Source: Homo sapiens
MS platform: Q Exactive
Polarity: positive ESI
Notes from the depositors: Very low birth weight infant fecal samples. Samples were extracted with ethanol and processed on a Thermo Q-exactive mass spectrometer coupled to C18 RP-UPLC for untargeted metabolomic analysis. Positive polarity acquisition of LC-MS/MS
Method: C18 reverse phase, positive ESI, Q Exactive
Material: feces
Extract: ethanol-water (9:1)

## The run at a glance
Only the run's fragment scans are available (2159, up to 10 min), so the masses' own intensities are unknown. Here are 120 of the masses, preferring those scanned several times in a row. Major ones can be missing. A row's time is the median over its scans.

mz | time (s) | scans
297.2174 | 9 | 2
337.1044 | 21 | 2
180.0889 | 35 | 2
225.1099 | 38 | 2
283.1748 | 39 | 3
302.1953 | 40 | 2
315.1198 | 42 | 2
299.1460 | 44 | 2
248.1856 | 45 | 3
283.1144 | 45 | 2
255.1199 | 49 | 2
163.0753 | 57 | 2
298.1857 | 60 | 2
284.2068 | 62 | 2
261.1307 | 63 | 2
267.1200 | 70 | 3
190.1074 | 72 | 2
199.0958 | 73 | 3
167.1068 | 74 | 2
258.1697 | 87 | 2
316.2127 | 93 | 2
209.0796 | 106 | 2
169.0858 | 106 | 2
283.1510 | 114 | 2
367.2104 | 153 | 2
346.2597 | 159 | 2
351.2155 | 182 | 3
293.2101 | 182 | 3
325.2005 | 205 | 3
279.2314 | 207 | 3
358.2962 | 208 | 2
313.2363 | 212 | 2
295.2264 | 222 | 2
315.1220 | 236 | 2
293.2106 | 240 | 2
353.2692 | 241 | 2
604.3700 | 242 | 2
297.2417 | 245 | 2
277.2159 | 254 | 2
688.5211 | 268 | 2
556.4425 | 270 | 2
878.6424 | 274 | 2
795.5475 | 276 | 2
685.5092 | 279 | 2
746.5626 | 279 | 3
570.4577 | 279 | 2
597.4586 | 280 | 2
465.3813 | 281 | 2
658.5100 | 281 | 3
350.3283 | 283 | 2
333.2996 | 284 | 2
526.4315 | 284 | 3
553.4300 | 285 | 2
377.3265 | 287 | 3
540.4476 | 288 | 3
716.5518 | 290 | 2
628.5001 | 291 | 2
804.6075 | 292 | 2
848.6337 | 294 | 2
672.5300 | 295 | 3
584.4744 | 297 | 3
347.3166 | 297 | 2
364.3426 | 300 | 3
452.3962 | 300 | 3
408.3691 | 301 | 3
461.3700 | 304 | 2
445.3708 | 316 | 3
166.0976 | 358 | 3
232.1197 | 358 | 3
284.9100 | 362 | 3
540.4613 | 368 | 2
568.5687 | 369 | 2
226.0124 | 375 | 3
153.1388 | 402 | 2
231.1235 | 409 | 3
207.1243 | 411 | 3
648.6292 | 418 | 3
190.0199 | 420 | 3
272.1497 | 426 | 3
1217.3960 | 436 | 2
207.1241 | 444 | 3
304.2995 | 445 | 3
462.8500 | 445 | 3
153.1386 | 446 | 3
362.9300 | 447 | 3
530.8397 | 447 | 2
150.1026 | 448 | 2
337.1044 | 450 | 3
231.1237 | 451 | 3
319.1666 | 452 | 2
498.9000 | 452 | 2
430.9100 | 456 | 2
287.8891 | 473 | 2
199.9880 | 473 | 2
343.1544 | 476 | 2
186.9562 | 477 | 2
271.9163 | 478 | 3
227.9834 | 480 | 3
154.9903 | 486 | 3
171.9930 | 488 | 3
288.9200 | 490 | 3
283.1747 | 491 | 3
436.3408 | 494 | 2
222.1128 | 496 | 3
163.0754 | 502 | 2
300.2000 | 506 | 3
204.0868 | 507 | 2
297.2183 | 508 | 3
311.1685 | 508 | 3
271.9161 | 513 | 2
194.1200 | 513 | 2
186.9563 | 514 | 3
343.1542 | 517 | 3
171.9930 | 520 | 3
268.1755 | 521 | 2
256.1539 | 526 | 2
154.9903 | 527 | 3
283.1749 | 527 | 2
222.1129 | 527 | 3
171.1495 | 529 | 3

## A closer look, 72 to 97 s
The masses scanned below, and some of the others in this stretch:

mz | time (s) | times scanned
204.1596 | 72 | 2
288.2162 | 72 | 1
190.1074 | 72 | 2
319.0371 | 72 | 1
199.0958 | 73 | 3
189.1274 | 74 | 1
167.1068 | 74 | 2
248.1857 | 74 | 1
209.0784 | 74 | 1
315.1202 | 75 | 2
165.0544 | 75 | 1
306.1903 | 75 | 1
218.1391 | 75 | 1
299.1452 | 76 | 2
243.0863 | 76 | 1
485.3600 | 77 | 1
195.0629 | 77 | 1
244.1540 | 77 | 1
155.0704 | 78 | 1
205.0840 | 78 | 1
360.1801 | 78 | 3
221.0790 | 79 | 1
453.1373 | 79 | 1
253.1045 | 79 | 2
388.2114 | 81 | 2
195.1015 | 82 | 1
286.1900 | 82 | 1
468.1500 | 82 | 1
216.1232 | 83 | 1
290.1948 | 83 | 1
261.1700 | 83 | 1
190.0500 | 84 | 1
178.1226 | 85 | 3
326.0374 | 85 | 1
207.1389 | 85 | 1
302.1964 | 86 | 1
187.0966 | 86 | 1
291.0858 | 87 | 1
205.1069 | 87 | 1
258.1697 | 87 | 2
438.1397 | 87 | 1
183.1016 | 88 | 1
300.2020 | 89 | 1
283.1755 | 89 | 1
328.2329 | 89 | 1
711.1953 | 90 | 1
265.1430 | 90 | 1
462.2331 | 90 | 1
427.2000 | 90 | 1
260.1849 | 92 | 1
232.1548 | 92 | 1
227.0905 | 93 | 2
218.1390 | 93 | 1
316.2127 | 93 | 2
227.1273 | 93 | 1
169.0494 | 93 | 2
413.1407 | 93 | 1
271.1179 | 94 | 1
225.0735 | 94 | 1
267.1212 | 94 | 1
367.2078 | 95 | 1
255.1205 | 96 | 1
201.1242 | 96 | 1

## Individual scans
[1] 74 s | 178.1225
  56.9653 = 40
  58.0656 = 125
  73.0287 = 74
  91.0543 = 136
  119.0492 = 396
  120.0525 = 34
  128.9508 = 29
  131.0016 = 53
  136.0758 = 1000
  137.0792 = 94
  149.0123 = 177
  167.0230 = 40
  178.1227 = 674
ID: Composition C11H16NO+; not identified further.
Structure candidates, most likely first: 0.16 Deterenol, CC(C)NCC(O)c1ccc(O)cc1 as [M+H-H2O]+; 0.09 trimethyl(phenacyl)azanium, C[N+](C)(C)CC(=O)c1ccccc1 as [M]+; 0.75 not listed
Peak assignments: 178.1227 C11H16NO+ precursor; 136.0758 C8H10NO+ (C3H6 lost); 119.0492 C8H7O+ (C3H9N lost); 91.0543 C7H7+ (C4H9NO lost); 58.0656 C3H8N+ (C8H8O lost)

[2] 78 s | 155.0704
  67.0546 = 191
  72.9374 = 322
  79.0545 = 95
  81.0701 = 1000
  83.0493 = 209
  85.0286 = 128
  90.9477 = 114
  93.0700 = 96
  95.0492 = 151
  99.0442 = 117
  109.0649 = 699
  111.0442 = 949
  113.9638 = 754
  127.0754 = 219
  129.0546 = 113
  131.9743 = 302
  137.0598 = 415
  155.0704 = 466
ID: Composition C8H11O3+; not identified further.
Peak assignments: 155.0704 C8H11O3+ precursor; 137.0598 C8H9O2+ (H2O lost); 129.0546 C6H9O3+ (C2H2 lost); 127.0754 C7H11O2+ (CO lost); 111.0442 C6H7O2+ (C2H4O lost); 109.0649 C7H9O+ (CH2O2 lost); 99.0442 C5H7O2+ (C3H4O lost); 95.0492 C6H7O+ (C2H4O2 lost); 93.0700 C7H9+ (CH2O3 lost); 85.0286 C4H5O2+ (C4H6O lost); 83.0493 C5H7O+ (C3H4O2 lost); 81.0701 C6H9+ (C2H2O3 lost); 79.0545 C6H7+ (C2H4O3 lost); 67.0546 C5H7+ (C3H4O3 lost)

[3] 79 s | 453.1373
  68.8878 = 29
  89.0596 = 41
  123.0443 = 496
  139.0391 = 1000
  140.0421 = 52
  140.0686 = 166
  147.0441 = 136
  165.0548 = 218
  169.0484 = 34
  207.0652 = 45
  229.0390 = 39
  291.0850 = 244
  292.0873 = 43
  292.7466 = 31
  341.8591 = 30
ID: C21H25O11+; most likely C21H24O11 as [M+H]+. No structure assigned. Likely class: Flavonoids.
Structure candidates for C21H24O11 [M+H]+, most likely first: 0.50 Catechin 7-O-glucopyranoside, OCC1OC(Oc2cc(O)c3c(c2)OC(c2ccc(O)c(O)c2)C(O)C3)C(O)C(O)C1O; 0.17 Catechin-5-O-glucoside, OCC1OC(Oc2cc(O)cc3c2CC(O)C(c2ccc(O)c(O)c2)O3)C(O)C(O)C1O; 0.07 Catechin 4'-O-glucopyranoside, OCC1OC(Oc2ccc(C3Oc4cc(O)cc(O)c4CC3O)cc2O)C(O)C(O)C1O; 0.05 Catechin 3'-glucoside, OCC1OC(Oc2cc(C3Oc4cc(O)cc(O)c4CC3O)ccc2O)C(O)C(O)C1O; 0.21 not listed
Peak assignments: 291.0850 C15H15O6+ (C6H10O5 lost); 207.0652 C11H11O4+; 165.0548 C9H9O3+; 147.0441 C9H7O2+; 139.0391 C7H7O3+; 123.0443 C7H7O2+; 89.0596 C4H9O2+

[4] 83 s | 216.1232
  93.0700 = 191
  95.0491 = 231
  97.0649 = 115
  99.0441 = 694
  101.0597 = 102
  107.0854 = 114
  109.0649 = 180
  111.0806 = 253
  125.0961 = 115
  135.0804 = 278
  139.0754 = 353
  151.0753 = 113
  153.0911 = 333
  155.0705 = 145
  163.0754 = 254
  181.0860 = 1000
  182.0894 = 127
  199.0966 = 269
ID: Composition C10H18NO4+; not identified further.
Peak assignments: 199.0966 C10H15O4+ (NH3 lost); 181.0860 C10H13O3+ (H2O + NH3 lost); 163.0754 C10H11O2+ (2 H2O + NH3 lost); 155.0705 C8H11O3+ (C2H7NO lost); 153.0911 C9H13O2+ (CH5NO2 lost); 151.0753 C9H11O2+; 139.0754 C8H11O2+ (C2H7NO2 lost); 135.0804 C9H11O+; 125.0961 C8H13O+ (C2H5NO3 lost); 111.0806 C7H11O+ (C3H7NO3 lost); 109.0649 C7H9O+ (C3H9NO3 lost); 107.0854 C8H11+ (C2H7NO4 lost); 101.0597 C5H9O2+ (C5H9NO2 lost); 99.0441 C5H7O2+ (C5H11NO2 lost); 97.0649 C6H9O+ (C4H9NO3 lost); 95.0491 C6H7O+ (C4H11NO3 lost); 93.0700 C7H9+ (C3H9NO4 lost)

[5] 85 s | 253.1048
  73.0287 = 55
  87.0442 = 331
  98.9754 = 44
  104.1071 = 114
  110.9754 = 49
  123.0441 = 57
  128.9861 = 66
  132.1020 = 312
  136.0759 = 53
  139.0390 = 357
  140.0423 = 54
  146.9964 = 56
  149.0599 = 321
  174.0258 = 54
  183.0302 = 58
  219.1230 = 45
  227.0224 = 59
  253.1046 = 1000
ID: C11H18NaO5+; most likely C11H18O5 as [M+Na]+. No structure assigned. A better scan would help confirm this.
Peak assignments: 253.1046 C11H18NaO5+ precursor; 149.0599 C9H9O2+; 139.0390 C7H7O3+; 123.0441 C7H7O2+; 87.0442 C4H7O2+ (C7H11NaO3 lost); 73.0287 C3H5O2+ (C8H13NaO3 lost)

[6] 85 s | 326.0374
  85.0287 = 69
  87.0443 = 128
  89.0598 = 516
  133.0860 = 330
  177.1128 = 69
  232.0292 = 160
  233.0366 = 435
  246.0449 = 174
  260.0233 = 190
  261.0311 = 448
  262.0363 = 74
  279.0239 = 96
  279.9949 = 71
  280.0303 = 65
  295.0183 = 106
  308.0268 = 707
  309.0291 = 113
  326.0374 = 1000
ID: Likely Urothion, CSc1c(C(O)CO)sc2nc3nc(N)[nH]c(=O)c3nc12 (C11H11N5O3S2, [M+H]+).
Structure candidates for C11H11N5O3S2 [M+H]+, most likely first: 0.74 Urothion, CSc1c(C(O)CO)sc2nc3nc(N)[nH]c(=O)c3nc12; 0.26 not listed
Peak assignments: 326.0374 C11H12N5O3S2+ precursor; 308.0268 C11H10N5O2S2+ (H2O lost); 295.0183 C10H9N5O2S2+•; 280.0303 C10H10N5OS2+ (CH2O2 lost); 279.9949 C9H6N5O2S2+ (C2H6O lost); 279.0239 C10H9N5OS2+•; 261.0311 C10H7N5O2S+•; 260.0233 C10H6N5O2S+; 246.0449 C10H8N5OS+ (CH4O2S lost); 232.0292 C9H6N5OS+ (C2H6O2S lost); 87.0443 C4H7O2+; 85.0287 C4H5O2+

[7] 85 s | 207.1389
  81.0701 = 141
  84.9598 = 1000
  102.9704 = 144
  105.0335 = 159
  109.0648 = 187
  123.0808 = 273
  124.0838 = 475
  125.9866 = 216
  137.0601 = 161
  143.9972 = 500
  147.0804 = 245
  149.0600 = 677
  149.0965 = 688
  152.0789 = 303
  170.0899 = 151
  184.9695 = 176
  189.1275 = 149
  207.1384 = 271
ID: C13H19O2+; most likely C13H18O2 as [M+H]+. No structure assigned.
Peak assignments: 207.1384 C13H19O2+ precursor; 189.1275 C13H17O+ (H2O lost); 149.0965 C10H13O+ (C3H6O lost); 149.0600 C9H9O2+ (C4H10 lost); 147.0804 C10H11O+ (C3H8O lost); 137.0601 C8H9O2+ (C5H10 lost); 123.0808 C8H11O+ (C5H8O lost); 109.0648 C7H9O+ (C6H10O lost); 105.0335 C7H5O+ (C6H14O lost); 81.0701 C6H9+ (C7H10O2 lost)

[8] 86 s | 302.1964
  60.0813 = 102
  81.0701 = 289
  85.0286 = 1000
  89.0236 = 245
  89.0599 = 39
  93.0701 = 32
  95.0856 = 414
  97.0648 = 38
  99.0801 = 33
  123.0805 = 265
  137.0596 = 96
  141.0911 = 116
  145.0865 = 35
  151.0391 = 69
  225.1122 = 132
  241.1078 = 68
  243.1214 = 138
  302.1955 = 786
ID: Fragments are those of a acylcarnitine. Mass fits CAR 8:1;O, C15H27NO5, as [M+H]+.
Peak assignments: 302.1955 C15H28NO5+ precursor; 243.1214 C12H19O5+ (C3H9N lost); 225.1122 C12H17O4+; 151.0391 C8H7O3+; 141.0911 C8H13O2+ (C7H15NO3 lost); 137.0596 C8H9O2+; 123.0805 C8H11O+ (C7H17NO4 lost); 95.0856 C7H11+; 89.0236 C3H5O3+; 85.0286 C4H5O2+; 81.0701 C6H9+; 60.0813 C3H10N+

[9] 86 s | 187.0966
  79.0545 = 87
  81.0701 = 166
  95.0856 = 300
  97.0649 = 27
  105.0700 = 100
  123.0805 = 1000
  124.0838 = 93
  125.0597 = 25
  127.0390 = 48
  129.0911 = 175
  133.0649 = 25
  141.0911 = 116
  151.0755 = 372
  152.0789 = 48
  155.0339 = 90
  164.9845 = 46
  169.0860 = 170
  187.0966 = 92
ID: Composition C9H15O4+; not identified further.
Peak assignments: 187.0966 C9H15O4+ precursor; 169.0860 C9H13O3+ (H2O lost); 151.0755 C9H11O2+ (2 H2O lost); 141.0911 C8H13O2+ (CH2O2 lost); 129.0911 C7H13O2+ (C2H2O2 lost); 127.0390 C6H7O3+ (C3H8O lost); 123.0805 C8H11O+ (CH2O2 + H2O lost); 105.0700 C8H9+; 95.0856 C7H11+ (C2H4O4 lost); 81.0701 C6H9+ (C3H6O4 lost); 79.0545 C6H7+ (C3H8O4 lost)

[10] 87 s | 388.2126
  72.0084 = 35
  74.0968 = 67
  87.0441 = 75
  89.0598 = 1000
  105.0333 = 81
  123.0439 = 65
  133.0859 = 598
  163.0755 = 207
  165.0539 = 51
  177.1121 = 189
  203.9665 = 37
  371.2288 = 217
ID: Tentative composition C22H30NO5+.
Peak assignments: 165.0539 C9H9O3+; 163.0755 C10H11O2+; 123.0439 C7H7O2+; 105.0333 C7H5O+; 87.0441 C4H7O2+; 74.0968 C4H12N+

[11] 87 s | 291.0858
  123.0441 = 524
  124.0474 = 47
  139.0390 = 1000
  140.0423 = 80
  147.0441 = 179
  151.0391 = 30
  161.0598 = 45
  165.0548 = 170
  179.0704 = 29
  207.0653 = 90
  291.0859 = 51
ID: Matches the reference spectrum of epicatechin. Formula C15H14O6, ion [M+H]+, structure Oc1cc(O)c2c(c1)OC(c1ccc(O)c(O)c1)C(O)C2. The spectrum does not separate it from 3`,4,4`,5,7-Pentahydroxyflavan (Oc1cc(O)c2c(c1)OC(c1ccc(O)c(O)c1)CC2O).
Peak assignments: 291.0859 C15H15O6+ precursor; 207.0653 C11H11O4+ (C4H4O2 lost); 179.0704 C10H11O3+ (C5H4O3 lost); 165.0548 C9H9O3+ (C6H6O3 lost); 161.0598 C10H9O2+ (C5H6O4 lost); 151.0391 C8H7O3+ (C7H8O3 lost); 147.0441 C9H7O2+ (C6H8O4 lost); 139.0390 C7H7O3+ (C8H8O3 lost); 123.0441 C7H7O2+ (C8H8O4 lost)

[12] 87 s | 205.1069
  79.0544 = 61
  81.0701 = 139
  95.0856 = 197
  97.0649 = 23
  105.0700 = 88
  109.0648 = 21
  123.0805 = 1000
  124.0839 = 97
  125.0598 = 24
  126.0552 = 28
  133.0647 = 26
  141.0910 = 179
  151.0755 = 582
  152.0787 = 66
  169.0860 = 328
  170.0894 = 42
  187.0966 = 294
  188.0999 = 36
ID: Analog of Hydroxysebacic acid (O=C(O)CCCCCCC(O)CC(=O)O); mass difference -14.0157, -CH2. (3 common, 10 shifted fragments) Likely C9H16O5, observed as [M+H]+. The link is tentative.
Peak assignments: 187.0966 C9H15O4+ (H2O lost); 169.0860 C9H13O3+ (2 H2O lost); 151.0755 C9H11O2+ (3 H2O lost); 141.0910 C8H13O2+ (CH2O2 + H2O lost); 133.0647 C9H9O+; 123.0805 C8H11O+; 109.0648 C7H9O+; 105.0700 C8H9+; 95.0856 C7H11+ (C2H6O5 lost); 81.0701 C6H9+ (C3H8O5 lost); 79.0544 C6H7+

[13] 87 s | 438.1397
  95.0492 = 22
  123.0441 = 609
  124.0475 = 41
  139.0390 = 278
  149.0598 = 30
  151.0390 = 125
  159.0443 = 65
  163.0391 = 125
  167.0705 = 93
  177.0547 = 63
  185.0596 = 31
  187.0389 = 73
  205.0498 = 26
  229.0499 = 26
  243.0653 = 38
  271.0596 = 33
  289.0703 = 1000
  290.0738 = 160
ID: C20H24NO10+; most likely C20H20O10 as [M+NH4]+. No structure assigned.
Peak assignments: 289.0703 C15H13O6+ (C5H11NO4 lost); 187.0389 C11H7O3+; 177.0547 C10H9O3+; 167.0705 C9H11O3+; 163.0391 C9H7O3+; 159.0443 C10H7O2+; 151.0390 C8H7O3+; 139.0390 C7H7O3+; 123.0441 C7H7O2+

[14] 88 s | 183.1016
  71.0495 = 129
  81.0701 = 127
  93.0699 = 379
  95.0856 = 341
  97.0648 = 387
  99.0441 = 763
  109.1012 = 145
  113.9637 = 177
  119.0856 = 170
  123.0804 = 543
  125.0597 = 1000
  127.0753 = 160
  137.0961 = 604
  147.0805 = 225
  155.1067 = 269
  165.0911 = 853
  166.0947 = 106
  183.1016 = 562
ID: Composition C10H15O3+; not identified further.
Peak assignments: 183.1016 C10H15O3+ precursor; 165.0911 C10H13O2+ (H2O lost); 155.1067 C9H15O2+ (CO lost); 147.0805 C10H11O+ (2 H2O lost); 137.0961 C9H13O+ (CH2O2 lost); 127.0753 C7H11O2+ (C3H4O lost); 125.0597 C7H9O2+ (C3H6O lost); 123.0804 C8H11O+ (C2H4O2 lost); 119.0856 C9H11+ (CH2O2 + H2O lost); 109.1012 C8H13+ (C2H2O3 lost); 99.0441 C5H7O2+ (C5H8O lost); 97.0648 C6H9O+ (C4H6O2 lost); 95.0856 C7H11+ (C3H4O3 lost); 93.0699 C7H9+ (C3H6O3 lost); 81.0701 C6H9+ (C4H6O3 lost); 71.0495 C4H7O+ (C6H8O2 lost)

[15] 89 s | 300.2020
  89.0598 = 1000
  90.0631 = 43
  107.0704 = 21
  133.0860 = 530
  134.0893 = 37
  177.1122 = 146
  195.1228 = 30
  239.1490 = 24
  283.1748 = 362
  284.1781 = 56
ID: Best structure, with high confidence: Hexaethylene glycol, OCCOCCOCCOCCOCCOCCO (C12H26O7, [M+NH4]+). Likely class: Organooxygen compounds.
Structure candidates for C12H26O7 [M+NH4]+, most likely first: 0.94 Hexaethylene glycol, OCCOCCOCCOCCOCCOCCO; 0.06 not listed
Peak assignments: 283.1748 C12H27O7+ (NH3 lost); 133.0860 C6H13O3+; 89.0598 C4H9O2+

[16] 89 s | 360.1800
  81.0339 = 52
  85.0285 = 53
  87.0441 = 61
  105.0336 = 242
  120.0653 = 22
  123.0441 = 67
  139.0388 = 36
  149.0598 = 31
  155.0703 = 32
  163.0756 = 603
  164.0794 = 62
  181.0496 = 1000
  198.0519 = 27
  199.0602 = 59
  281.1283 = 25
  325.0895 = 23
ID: C20H26NO5+; most likely C20H22O5 as [M+NH4]+. No structure assigned.
Structure candidates for C20H22O5 [M+NH4]+, most likely first: 0.09 Di(propylene glycol) dibenzoate, CC(COCC(C)OC(=O)c1ccccc1)OC(=O)c1ccccc1; 0.04 2-(2-benzoyloxypropoxy)propyl benzoate, CC(COC(=O)c1ccccc1)OCC(C)OC(=O)c1ccccc1; 0.04 3-(3-benzoyloxypropoxy)propyl benzoate, O=C(OCCCOCCCOC(=O)c1ccccc1)c1ccccc1; 0.83 not listed
Peak assignments: 199.0602 C9H11O5+ (C11H15N lost); 181.0496 C9H9O4+ (C11H17NO lost); 163.0756 C10H11O2+ (C10H15NO3 lost); 123.0441 C7H7O2+; 105.0336 C7H5O+; 87.0441 C4H7O2+; 85.0285 C4H5O2+; 81.0339 C5H5O+

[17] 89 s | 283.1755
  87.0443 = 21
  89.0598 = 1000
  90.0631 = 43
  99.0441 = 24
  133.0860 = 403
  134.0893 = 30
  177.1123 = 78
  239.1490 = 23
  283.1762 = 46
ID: Comes out with scan 15, and the two masses fit one molecule, C12H26O7, as [M+NH4]+ there and [M+H]+ here. Level 2: Hexaethylene glycol | C12H26O7 | [M+H]+ | OCCOCCOCCOCCOCCOCCO.
Peak assignments: 283.1762 C12H27O7+ precursor; 239.1490 C10H23O6+ (C2H4O lost); 177.1123 C8H17O4+ (C4H10O3 lost); 133.0860 C6H13O3+ (C6H14O4 lost); 89.0598 C4H9O2+ (C8H18O5 lost); 87.0443 C4H7O2+

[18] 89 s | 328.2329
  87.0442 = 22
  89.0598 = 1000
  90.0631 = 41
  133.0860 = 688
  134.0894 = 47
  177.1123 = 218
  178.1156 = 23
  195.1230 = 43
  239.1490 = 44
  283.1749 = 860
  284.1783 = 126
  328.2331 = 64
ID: Tentatively CCOCCOCCOCCOCCOCCOCCO (C14H30O7, [M+NH4]+).
Structure candidates for C14H30O7 [M+NH4]+, most likely first: 0.63 CCOCCOCCOCCOCCOCCOCCO; 0.37 not listed
Peak assignments: 328.2331 C14H34NO7+ precursor; 283.1749 C12H27O7+ (C2H7N lost); 239.1490 C10H23O6+ (C4H11NO lost); 195.1230 C8H19O5+ (C6H15NO2 lost); 177.1123 C8H17O4+; 133.0860 C6H13O3+; 89.0598 C4H9O2+

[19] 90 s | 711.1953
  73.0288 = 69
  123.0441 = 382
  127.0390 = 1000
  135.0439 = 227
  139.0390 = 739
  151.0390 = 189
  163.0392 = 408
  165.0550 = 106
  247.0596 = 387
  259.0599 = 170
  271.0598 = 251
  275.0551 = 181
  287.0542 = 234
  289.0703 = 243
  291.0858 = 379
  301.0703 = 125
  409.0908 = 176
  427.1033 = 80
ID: C35H35O16+; most likely C35H34O16 as [M+H]+. No structure assigned.
Structure candidates for C35H34O16 [M+H]+, most likely first: 0.16 Oc1cc(O)c2c(c1)OC(c1ccc(O)c(O)c1)C(OC1OCC(O)C(O)C1O)C2c1c(O)cc(O)c2c1OC(c1ccc(O)c(O)c1)C(O)C2 (in silico); 0.06 Oc1cc(O)c2c(c1)OC(c1ccc(O)c(O)c1)C(O)C2c1c(OC2OCC(O)C(O)C2O)cc(O)c2c1OC(c1ccc(O)c(O)c1)C(O)C2; 0.78 not listed
Peak assignments: 427.1033 C22H19O9+; 409.0908 C22H17O8+; 301.0703 C16H13O6+; 291.0858 C15H15O6+; 289.0703 C15H13O6+; 287.0542 C15H11O6+; 275.0551 C14H11O6+; 271.0598 C15H11O5+; 259.0599 C14H11O5+; 247.0596 C13H11O5+; 165.0550 C9H9O3+; 163.0392 C9H7O3+; 151.0390 C8H7O3+; 139.0390 C7H7O3+; 135.0439 C8H7O2+; 127.0390 C6H7O3+; 123.0441 C7H7O2+; 73.0288 C3H5O2+

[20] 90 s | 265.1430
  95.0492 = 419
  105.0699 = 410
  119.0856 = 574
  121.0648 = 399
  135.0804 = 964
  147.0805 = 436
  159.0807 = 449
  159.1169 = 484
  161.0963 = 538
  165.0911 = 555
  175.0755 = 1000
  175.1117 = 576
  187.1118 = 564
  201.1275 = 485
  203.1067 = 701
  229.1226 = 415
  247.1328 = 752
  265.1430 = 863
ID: Composition C15H21O4+; not identified further.
Peak assignments: 265.1430 C15H21O4+ precursor; 247.1328 C15H19O3+ (H2O lost); 229.1226 C15H17O2+ (2 H2O lost); 203.1067 C13H15O2+ (C2H6O2 lost); 201.1275 C14H17O+ (CH2O2 + H2O lost); 187.1118 C13H15O+ (C2H6O3 lost); 175.1117 C12H15O+ (C3H6O3 lost); 175.0755 C11H11O2+ (C4H10O2 lost); 165.0911 C10H13O2+ (C5H8O2 lost); 161.0963 C11H13O+ (C4H8O3 lost); 159.1169 C12H15+ (C3H6O4 lost); 159.0807 C11H11O+ (C4H10O3 lost); 147.0805 C10H11O+ (C5H10O3 lost); 135.0804 C9H11O+ (C6H10O3 lost); 121.0648 C8H9O+ (C7H12O3 lost); 119.0856 C9H11+ (C6H10O4 lost); 105.0699 C8H9+ (C7H12O4 lost); 95.0492 C6H7O+ (C9H14O3 lost)

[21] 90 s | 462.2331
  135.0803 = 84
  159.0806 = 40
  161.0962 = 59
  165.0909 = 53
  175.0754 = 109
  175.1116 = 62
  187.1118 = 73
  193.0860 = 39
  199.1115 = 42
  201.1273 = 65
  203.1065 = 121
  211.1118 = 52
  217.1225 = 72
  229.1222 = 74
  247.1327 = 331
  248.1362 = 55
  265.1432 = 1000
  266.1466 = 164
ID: C21H36NO10+; most likely C21H32O10 as [M+NH4]+. No structure assigned.
Structure candidates for C21H32O10 [M+NH4]+, most likely first: 0.28 dihydrophaseic acid 4-O-glucoside, CC(C=CC1(O)C2(C)COC1(C)CC(OC1OC(CO)C(O)C(O)C1O)C2)=CC(=O)O; 0.05 CC1C2(OC3OC(CO)C(O)C(O)C3O)CC34CC(=O)OC3(CC(O)C4C)C1(C)CO2; 0.67 not listed
Peak assignments: 265.1432 C15H21O4+ (C6H15NO6 lost); 247.1327 C15H19O3+; 229.1222 C15H17O2+; 217.1225 C14H17O2+; 211.1118 C15H15O+; 203.1065 C13H15O2+; 201.1273 C14H17O+; 199.1115 C14H15O+; 187.1118 C13H15O+; 175.1116 C12H15O+; 175.0754 C11H11O2+; 165.0909 C10H13O2+; 161.0962 C11H13O+; 159.0806 C11H11O+; 135.0803 C9H11O+

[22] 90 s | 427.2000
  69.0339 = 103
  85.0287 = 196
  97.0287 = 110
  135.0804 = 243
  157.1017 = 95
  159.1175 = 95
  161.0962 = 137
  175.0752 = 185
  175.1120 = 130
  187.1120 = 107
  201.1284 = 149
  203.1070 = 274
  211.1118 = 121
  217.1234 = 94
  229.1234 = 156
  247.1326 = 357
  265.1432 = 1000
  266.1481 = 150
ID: Ranked ion formulas (unconfirmed): C20H32N2O6P+, score 0.11. Fragments with one fitting formula: 159.1175 C12H15+, 157.1017 C12H13+, 85.0287 C4H5O2+.

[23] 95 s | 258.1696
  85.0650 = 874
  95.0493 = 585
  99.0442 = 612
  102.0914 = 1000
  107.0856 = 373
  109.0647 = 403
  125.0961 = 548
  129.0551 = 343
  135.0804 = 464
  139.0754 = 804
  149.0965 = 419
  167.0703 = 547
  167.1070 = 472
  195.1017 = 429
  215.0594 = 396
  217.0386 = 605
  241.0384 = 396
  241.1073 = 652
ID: Tentative composition C13H24NO4+.
Peak assignments: 195.1017 C11H15O3+; 167.1070 C10H15O2+ (C3H9NO2 lost); 149.0965 C10H13O+; 139.0754 C8H11O2+ (C5H13NO2 lost); 135.0804 C9H11O+; 129.0551 C6H9O3+ (C7H15NO lost); 125.0961 C8H13O+ (C5H11NO3 lost); 109.0647 C7H9O+ (C6H15NO3 lost); 107.0856 C8H11+ (C5H13NO4 lost); 99.0442 C5H7O2+ (C8H17NO2 lost); 95.0493 C6H7O+ (C7H17NO3 lost); 85.0650 C5H9O+ (C8H15NO3 lost)

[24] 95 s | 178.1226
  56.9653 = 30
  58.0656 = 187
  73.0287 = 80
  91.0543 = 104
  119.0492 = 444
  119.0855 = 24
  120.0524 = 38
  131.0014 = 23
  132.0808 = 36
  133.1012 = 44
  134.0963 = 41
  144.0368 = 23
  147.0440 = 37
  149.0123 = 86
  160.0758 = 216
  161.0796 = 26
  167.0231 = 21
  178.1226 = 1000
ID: C11H16NO+; most likely C11H16NO as [M]+. No structure assigned.
Structure candidates for C11H16NO [M]+, most likely first: 0.19 (2-formylphenyl)methyl-trimethylazanium, C[N+](C)(C)Cc1ccccc1C=O; 0.05 (3-formylphenyl)methyl-trimethylazanium, C[N+](C)(C)Cc1cccc(C=O)c1; 0.03 trimethyl(phenacyl)azanium, C[N+](C)(C)CC(=O)c1ccccc1; 0.73 not listed
Peak assignments: 178.1226 C11H16NO+ precursor; 134.0963 C9H12N+ (C2H4O lost); 133.1012 C10H13+ (CH3NO lost); 132.0808 C9H10N+ (C2H6O lost); 119.0855 C9H11+ (C2H5NO lost); 119.0492 C8H7O+ (C3H9N lost); 91.0543 C7H7+ (C4H9NO lost); 58.0656 C3H8N+ (C8H8O lost)

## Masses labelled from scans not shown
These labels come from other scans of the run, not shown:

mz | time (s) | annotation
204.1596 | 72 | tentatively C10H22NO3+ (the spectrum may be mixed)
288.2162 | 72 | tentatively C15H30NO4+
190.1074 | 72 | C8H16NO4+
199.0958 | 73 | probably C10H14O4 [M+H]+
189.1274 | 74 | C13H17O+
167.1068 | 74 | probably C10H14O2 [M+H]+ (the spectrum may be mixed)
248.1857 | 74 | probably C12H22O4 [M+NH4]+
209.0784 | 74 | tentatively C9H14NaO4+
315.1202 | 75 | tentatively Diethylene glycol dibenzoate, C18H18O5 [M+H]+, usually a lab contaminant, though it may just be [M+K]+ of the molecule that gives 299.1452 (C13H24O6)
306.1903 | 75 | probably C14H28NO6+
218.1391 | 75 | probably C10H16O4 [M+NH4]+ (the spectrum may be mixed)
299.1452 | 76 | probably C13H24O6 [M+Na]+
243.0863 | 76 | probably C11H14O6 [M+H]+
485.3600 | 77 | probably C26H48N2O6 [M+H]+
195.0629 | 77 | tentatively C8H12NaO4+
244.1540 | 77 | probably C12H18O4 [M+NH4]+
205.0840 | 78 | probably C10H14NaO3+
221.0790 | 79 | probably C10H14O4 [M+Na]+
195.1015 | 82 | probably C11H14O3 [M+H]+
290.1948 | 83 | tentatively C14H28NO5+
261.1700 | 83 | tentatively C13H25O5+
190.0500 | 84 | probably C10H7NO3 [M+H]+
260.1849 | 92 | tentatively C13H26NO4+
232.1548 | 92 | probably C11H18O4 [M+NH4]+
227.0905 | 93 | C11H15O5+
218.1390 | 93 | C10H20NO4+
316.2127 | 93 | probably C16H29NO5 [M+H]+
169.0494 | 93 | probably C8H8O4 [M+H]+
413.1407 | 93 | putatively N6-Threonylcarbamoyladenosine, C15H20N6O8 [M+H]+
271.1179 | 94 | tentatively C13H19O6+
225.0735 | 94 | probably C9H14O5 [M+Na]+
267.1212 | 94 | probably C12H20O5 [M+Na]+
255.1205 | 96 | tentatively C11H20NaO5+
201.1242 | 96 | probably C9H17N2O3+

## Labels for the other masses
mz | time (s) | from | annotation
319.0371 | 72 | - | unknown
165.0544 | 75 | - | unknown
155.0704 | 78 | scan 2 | C8H11O3+
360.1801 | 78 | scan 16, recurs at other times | probably C20H22O5 [M+NH4]+ (perhaps background, or a peak's tail)
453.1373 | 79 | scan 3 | probably C21H24O11 [M+H]+
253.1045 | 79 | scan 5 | probably C11H18O5 [M+Na]+
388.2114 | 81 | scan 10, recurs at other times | tentatively C22H30NO5+ (perhaps background, or a peak's tail)
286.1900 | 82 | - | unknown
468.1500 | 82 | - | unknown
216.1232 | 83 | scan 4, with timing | probably [M+NH4]+ of the molecule that gives 221.0790 (C10H14O4)
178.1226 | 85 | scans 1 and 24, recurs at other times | probably C11H16NO [M]+ (perhaps background, or a peak's tail)
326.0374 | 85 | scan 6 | likely Urothion, C11H11N5O3S2 [M+H]+
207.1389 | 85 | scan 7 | probably C13H18O2 [M+H]+
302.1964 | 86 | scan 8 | CAR 8:1;O, C15H27NO5 [M+H]+
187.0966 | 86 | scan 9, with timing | probably [M+H-H2O]+ of the molecule that gives 205.1069 (C9H16O5)
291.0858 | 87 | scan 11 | putatively epicatechin or an isomer, C15H14O6 [M+H]+
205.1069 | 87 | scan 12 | probably C9H16O5 [M+H]+
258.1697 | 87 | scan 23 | tentatively C13H24NO4+
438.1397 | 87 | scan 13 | probably C20H20O10 [M+NH4]+
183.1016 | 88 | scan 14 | C10H15O3+
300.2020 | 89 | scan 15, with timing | probably [M+NH4]+ of the molecule that gives 283.1755 (putatively Hexaethylene glycol), usually a lab contaminant
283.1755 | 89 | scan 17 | putatively Hexaethylene glycol, C12H26O7 [M+H]+, usually a lab contaminant
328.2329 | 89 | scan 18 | tentatively CCOCCOCCOCCOCCOCCOCCO, C14H30O7 [M+NH4]+, usually a lab contaminant
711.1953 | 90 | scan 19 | probably C35H34O16 [M+H]+
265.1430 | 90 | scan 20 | C15H21O4+
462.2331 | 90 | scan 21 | probably C21H32O10 [M+NH4]+
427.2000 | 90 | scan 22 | unknown
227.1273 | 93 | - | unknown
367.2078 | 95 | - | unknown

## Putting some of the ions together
- At 79 s, 2 masses probably come from one molecule, C10H14O4: 221.0790 [M+Na]+ and 216.1232 [M+NH4]+.
- At 87 s, 2 masses probably come from one molecule, C9H16O5: 205.1069 [M+H]+ and 187.0966 [M+H-H2O]+.
- At 89 s, 2 masses probably come from one molecule, putatively Hexaethylene glycol (C12H26O7), usually a lab contaminant: 283.1755 [M+H]+ and 300.2020 [M+NH4]+.